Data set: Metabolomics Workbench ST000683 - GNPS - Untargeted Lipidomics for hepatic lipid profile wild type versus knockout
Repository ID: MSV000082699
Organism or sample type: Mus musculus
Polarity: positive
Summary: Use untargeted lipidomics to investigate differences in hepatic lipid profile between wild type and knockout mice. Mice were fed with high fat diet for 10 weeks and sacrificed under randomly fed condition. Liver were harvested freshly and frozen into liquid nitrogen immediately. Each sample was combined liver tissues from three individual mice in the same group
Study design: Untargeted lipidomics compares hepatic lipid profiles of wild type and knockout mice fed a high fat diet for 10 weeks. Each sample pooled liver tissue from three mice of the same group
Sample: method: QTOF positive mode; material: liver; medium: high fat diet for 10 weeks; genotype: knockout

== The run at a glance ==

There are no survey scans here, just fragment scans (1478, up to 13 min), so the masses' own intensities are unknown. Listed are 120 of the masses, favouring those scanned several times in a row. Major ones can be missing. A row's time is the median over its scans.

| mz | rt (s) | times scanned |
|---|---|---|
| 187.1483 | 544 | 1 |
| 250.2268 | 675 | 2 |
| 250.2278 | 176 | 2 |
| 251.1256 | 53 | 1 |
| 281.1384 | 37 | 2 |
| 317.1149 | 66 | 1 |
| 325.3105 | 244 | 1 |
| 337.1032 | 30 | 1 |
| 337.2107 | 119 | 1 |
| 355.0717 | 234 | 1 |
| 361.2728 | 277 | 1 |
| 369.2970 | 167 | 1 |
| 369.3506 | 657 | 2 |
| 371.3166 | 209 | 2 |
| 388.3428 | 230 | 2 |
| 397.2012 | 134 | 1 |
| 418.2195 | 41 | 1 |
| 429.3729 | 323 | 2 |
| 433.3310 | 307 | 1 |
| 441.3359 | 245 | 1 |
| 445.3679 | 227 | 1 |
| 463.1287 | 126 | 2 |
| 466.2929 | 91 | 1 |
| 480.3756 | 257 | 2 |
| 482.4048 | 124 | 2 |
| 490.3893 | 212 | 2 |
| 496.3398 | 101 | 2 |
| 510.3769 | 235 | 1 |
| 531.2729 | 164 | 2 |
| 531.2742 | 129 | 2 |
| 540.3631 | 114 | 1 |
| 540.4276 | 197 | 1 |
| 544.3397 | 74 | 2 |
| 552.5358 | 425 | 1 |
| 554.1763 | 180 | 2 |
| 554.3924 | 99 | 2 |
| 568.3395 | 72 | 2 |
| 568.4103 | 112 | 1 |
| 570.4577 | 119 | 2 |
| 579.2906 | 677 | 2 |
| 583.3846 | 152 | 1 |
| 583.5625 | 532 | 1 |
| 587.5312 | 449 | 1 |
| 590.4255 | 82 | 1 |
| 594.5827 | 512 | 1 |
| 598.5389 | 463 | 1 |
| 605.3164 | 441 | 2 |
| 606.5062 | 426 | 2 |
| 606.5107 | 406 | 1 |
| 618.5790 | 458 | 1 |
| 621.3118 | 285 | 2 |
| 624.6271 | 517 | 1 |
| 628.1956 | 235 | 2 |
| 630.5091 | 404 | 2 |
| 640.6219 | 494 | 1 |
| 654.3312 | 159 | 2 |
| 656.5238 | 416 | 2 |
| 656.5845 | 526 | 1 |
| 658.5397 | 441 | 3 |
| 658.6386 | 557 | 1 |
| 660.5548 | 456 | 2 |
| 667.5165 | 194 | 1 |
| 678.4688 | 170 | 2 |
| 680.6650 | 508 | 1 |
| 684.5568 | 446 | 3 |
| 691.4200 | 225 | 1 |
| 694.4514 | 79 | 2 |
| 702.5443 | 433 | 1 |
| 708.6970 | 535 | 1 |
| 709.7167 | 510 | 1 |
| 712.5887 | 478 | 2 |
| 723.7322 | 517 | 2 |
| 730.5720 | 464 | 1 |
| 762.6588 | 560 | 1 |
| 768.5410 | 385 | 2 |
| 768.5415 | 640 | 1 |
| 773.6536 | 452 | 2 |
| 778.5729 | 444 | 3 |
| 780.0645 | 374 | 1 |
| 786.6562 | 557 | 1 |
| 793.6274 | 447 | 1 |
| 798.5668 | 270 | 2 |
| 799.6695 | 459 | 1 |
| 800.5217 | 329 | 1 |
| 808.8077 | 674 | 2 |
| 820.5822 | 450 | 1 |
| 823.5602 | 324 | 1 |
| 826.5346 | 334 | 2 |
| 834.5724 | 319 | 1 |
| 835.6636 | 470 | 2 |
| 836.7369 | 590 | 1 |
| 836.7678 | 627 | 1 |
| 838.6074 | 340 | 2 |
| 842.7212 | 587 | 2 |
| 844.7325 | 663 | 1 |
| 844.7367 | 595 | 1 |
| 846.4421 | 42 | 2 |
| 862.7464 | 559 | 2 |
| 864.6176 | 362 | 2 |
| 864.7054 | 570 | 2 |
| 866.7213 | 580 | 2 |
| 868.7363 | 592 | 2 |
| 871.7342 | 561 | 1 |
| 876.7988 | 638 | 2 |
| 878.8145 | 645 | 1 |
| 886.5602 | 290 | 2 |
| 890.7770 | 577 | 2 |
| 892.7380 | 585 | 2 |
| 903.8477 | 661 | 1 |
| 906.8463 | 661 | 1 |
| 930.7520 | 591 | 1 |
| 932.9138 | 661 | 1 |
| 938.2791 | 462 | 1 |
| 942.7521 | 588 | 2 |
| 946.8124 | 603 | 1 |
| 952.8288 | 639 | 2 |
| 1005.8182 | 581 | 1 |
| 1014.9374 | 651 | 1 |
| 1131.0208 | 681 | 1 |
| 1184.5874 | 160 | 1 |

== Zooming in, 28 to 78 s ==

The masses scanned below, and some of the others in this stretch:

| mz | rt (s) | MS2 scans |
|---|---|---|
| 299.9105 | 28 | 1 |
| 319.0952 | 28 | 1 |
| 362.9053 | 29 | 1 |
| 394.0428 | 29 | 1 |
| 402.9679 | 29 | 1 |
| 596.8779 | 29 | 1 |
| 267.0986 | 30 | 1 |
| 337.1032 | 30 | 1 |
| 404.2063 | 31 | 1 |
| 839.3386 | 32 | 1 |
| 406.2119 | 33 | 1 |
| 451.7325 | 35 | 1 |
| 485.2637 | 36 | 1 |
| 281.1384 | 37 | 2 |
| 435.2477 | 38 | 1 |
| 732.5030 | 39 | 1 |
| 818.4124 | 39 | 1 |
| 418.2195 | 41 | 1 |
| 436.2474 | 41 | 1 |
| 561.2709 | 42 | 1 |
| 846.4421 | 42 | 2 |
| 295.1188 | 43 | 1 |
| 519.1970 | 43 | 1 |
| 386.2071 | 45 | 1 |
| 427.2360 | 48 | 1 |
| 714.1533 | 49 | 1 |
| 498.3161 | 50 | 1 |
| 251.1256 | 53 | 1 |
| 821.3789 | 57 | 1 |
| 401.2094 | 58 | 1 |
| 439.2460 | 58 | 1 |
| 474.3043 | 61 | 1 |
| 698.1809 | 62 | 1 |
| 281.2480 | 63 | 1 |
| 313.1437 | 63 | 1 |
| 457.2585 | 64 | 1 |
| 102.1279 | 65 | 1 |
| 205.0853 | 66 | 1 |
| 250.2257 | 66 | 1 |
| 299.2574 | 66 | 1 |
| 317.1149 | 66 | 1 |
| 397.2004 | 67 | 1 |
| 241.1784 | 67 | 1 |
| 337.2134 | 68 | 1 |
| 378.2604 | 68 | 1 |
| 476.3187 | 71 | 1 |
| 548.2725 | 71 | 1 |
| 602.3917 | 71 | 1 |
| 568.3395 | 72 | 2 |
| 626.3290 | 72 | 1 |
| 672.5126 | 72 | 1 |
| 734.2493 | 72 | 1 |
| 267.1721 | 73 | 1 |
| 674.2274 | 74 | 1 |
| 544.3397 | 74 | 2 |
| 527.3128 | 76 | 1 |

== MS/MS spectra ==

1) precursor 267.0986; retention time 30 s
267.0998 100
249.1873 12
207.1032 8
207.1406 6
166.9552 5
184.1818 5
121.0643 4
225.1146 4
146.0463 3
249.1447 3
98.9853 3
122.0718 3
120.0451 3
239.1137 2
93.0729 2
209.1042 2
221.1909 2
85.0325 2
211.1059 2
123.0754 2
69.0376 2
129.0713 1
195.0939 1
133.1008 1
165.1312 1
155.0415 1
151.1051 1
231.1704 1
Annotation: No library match. No confident formula. Low-mass fragments fit 133.1008 C10H13+.

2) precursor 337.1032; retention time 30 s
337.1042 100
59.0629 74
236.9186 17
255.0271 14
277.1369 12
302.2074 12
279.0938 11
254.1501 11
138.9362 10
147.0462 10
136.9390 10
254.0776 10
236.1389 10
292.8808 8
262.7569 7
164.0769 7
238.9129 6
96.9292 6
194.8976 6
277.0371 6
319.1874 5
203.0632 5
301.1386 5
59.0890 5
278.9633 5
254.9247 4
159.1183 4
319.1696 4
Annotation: Ion formula probably C18H18NaO5+. This ion alone may not settle the call.

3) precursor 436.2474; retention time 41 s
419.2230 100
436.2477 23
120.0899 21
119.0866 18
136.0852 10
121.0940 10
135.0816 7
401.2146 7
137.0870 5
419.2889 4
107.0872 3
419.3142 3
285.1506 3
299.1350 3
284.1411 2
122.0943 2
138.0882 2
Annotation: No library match. No confident formula. Neutral losses: NH3 to 419.2230. Low-mass fragments fit 135.0816 C9H11O+, 119.0866 C9H11+.

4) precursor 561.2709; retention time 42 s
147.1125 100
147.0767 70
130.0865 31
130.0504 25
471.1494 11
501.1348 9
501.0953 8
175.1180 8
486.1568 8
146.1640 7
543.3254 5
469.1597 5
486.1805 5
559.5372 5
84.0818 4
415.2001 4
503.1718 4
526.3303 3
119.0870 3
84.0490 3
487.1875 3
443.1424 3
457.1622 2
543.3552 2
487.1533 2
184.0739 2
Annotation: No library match. No confident formula. Low-mass fragments fit 146.1640 C7H20N3+, 130.0504 C5H8NO3+.

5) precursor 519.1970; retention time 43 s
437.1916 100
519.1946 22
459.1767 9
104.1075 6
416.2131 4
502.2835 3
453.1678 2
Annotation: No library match. Ranked ion formulas (unconfirmed): C25H31N2O10+ 0.14. Low-mass fragments fit 104.1075 C5H14NO+.

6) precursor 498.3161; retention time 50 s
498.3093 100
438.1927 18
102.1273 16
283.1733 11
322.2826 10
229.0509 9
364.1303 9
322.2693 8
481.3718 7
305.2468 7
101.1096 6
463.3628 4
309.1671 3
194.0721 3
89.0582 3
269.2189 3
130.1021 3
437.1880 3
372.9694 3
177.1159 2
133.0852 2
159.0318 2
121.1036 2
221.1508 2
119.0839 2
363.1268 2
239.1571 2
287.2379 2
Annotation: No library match. No confident formula. Neutral losses: C6H8O6 to 322.2826. Low-mass fragments fit 102.1273 C6H16N+.

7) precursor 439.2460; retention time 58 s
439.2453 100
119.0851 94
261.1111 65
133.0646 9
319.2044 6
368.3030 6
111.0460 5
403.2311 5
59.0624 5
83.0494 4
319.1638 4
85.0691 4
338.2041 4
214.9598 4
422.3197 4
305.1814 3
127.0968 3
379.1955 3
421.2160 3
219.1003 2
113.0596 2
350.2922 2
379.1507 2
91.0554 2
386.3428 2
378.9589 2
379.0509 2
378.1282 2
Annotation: Fragments: 261.1111 C15H17O4+, 133.0646 C9H9O+, 119.0851 C9H11+. Ion formula probably C27H35O5+.

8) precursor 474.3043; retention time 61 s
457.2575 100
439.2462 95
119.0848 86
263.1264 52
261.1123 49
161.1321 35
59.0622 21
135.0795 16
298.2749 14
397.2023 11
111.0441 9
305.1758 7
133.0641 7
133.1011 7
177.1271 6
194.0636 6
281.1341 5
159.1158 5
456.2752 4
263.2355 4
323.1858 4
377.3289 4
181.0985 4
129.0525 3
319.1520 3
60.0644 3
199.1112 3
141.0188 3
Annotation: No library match. No confident formula. Neutral losses: C6H8O6 to 298.2749. Low-mass fragments fit 133.1011 C10H13+.

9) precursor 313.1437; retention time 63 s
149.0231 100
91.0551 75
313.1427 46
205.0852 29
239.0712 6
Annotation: Assigned ions: 239.0712 C15H11O3+, 205.0852 C12H13O3+, 149.0231 C8H5O3+, 91.0551 C7H7+. Tentatively Benzyl butyl phthalate, CCCCOC(=O)c1ccccc1C(=O)OCc1ccccc1 or a related isomer (C19H20O4, [M+H]+). Class: Benzene and substituted derivatives.

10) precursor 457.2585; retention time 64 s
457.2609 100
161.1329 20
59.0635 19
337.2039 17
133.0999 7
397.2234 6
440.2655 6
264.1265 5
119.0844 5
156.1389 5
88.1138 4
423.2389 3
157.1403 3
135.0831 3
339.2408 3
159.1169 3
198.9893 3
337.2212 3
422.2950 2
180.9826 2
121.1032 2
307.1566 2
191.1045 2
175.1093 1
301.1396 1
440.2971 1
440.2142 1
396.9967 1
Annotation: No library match. No confident formula. Low-mass fragments fit 161.1329 C12H17+, 159.1169 C12H15+.

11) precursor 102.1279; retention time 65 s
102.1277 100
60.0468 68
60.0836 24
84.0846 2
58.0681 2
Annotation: Ion formula probably C6H16N+.

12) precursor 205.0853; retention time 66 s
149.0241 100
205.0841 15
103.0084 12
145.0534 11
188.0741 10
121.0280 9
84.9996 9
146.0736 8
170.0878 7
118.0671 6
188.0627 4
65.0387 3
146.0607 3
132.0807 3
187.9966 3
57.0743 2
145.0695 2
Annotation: Tentatively Monobutyl phthalate, CCCCOC(=O)c1ccccc1C(=O)O (C12H14O4, [M+H-H2O]+). A better scan would help confirm this.
Ranked candidates for C12H14O4 [M+H-H2O]+:
  Monobutyl phthalate, CCCCOC(=O)c1ccccc1C(=O)O: 63%
  Diethyl phthalate, CCOC(=O)c1ccccc1C(=O)OCC: 3%
  other: 34%

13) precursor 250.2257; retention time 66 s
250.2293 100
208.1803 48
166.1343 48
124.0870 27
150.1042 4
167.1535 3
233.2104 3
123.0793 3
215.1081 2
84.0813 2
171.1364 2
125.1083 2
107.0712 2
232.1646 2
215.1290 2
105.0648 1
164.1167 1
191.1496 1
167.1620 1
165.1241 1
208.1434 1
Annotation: Assigned product ions: 208.1803 C12H22N3+, 167.1535 C10H19N2+, 166.1343 C9H16N3+, 124.0870 C6H10N3+. C15H28N3+; most likely C15H27N3 as [M+H]+. No structure assigned.

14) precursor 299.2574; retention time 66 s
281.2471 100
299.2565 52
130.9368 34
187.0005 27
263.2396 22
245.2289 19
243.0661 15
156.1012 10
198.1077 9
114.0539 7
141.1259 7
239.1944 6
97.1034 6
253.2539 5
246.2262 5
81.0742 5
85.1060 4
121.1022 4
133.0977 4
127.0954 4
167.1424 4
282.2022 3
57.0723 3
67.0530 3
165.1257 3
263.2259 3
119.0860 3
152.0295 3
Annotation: The ion is C18H35O3+. A better scan would help confirm this.

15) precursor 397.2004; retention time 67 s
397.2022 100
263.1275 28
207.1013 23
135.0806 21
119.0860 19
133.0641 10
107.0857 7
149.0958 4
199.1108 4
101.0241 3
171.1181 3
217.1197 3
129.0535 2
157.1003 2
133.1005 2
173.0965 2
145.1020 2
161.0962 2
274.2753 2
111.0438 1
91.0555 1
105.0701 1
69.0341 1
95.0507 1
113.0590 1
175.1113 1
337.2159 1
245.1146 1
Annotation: Assigned ions: 263.1275 C15H19O4+, 207.1013 C12H15O3+, 135.0806 C9H11O+, 119.0860 C9H11+. Ion formula probably C24H29O5+.
Ranked candidates for C24H30O6 [M+H-H2O]+:
  Dimethyldibenzylidene sorbitol, Cc1ccc(C2OC3COC(c4ccc(C)c(C)c4)OC3C(C(O)CO)O2)cc1C: 10%
  Cc1cc(C)cc(C2OC3COC(c4cc(C)cc(C)c4)OC3C(C(O)CO)O2)c1: 3%
  other: 87%

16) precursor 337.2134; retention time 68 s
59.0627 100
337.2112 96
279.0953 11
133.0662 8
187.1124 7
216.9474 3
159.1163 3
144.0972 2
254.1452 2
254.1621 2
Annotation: Ion formula probably C18H34KO3+. This ion alone may not settle the call. Some main peaks are unassigned, so the spectrum may be mixed.

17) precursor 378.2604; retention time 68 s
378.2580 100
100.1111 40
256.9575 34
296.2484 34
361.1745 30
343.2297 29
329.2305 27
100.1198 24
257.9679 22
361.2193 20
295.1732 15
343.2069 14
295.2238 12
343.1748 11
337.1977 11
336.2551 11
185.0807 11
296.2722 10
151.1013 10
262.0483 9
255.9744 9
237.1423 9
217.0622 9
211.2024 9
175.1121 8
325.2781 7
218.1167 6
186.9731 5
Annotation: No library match. No confident formula. Low-mass fragments fit 100.1111 C6H14N+.

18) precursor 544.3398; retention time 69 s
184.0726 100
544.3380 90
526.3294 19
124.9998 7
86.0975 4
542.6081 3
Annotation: Assigned product ions: 526.3294 C28H49NO6P+, 184.0726 C5H15NO4P+. The ion is C28H51NO7P+. Class: Glycerophospholipids.

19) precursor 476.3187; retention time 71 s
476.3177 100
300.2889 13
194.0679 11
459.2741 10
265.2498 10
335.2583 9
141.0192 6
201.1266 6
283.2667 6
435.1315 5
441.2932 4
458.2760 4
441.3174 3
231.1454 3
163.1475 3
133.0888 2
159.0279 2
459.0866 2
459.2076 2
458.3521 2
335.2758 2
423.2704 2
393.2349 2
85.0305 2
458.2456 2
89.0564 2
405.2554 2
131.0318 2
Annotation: Ion formula probably C24H46NO8+. This spectrum alone may not be enough to confirm it.

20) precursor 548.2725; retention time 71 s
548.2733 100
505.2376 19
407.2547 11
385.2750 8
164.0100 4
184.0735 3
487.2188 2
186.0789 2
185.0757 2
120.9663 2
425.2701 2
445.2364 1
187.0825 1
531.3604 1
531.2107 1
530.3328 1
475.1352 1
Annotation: Peaks explained: 487.2188 C25H37NaO6P+, 385.2750 C25H37O3+. The ion is C27H44NNaO7P+. Class: Glycerophospholipids.

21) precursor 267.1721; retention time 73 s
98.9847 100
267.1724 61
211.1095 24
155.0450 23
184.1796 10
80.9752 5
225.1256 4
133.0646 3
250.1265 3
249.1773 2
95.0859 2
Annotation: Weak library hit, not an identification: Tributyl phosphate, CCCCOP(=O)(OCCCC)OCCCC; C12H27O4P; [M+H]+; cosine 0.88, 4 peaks. Ranked ion formulas (unconfirmed): C12H28O4P+ 0.17. Neutral losses: C4H8 to 211.1095.

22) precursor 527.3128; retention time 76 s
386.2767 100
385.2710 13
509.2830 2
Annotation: The ion is C28H48O7P+. This ion alone may not settle the call.

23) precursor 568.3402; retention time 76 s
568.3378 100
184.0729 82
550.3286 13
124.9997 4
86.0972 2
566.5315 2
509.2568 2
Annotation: Diagnostic: 184.0729 phosphocholine head group. LPC 22:6, C30H50NO7P, [M+H]+ (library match).

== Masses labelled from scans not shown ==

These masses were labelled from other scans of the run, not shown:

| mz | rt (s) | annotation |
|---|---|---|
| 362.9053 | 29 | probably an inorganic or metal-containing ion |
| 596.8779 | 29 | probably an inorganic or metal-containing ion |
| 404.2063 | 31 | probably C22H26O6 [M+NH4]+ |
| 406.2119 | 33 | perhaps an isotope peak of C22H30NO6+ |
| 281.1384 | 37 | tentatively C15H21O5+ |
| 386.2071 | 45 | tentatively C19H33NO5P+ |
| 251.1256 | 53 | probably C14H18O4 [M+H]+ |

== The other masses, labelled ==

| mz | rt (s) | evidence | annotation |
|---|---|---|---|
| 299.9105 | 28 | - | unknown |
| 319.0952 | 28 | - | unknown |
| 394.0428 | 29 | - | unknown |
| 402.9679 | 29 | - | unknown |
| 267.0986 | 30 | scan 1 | unknown |
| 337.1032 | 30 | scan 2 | tentatively C18H18NaO5+ |
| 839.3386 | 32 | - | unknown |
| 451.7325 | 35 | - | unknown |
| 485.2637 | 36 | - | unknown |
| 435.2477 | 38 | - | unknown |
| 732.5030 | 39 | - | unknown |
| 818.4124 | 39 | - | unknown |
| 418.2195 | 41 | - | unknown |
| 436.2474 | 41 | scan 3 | unknown |
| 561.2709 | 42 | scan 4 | unknown |
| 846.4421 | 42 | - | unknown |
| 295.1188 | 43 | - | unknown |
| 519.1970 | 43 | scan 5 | unknown |
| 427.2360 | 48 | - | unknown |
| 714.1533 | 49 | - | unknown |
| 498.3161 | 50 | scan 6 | unknown |
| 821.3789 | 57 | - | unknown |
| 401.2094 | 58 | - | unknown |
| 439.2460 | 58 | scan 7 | tentatively C27H35O5+ |
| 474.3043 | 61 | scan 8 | unknown |
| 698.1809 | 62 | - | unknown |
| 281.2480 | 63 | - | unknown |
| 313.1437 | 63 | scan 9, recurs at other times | tentatively Benzyl butyl phthalate or an isomer, C19H20O4 [M+H]+, usually a lab contaminant (perhaps background, or a peak's tail) |
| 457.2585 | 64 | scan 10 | unknown |
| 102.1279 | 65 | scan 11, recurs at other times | tentatively C6H16N+ (perhaps background, or a peak's tail) |
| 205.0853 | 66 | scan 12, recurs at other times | tentatively Monobutyl phthalate, C12H14O4 [M+H-H2O]+, usually a lab contaminant (perhaps background, or a peak's tail) |
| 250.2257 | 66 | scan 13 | probably C15H27N3 [M+H]+ |
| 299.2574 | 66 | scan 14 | probably C18H35O3+ |
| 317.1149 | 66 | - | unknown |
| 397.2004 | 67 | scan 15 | tentatively C24H29O5+ |
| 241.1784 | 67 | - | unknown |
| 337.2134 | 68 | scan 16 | tentatively C18H34KO3+ (the spectrum may be mixed) |
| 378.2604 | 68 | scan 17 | unknown |
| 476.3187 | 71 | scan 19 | tentatively C24H46NO8+ |
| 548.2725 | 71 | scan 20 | C27H44NNaO7P+ |
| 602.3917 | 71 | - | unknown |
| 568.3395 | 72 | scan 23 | putatively LPC 22:6, C30H50NO7P [M+H]+ |
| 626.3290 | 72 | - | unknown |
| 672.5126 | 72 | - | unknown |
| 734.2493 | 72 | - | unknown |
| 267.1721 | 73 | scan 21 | unknown |
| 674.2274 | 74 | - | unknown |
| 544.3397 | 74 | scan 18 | C28H51NO7P+ |
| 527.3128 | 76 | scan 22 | probably C28H48O7P+ |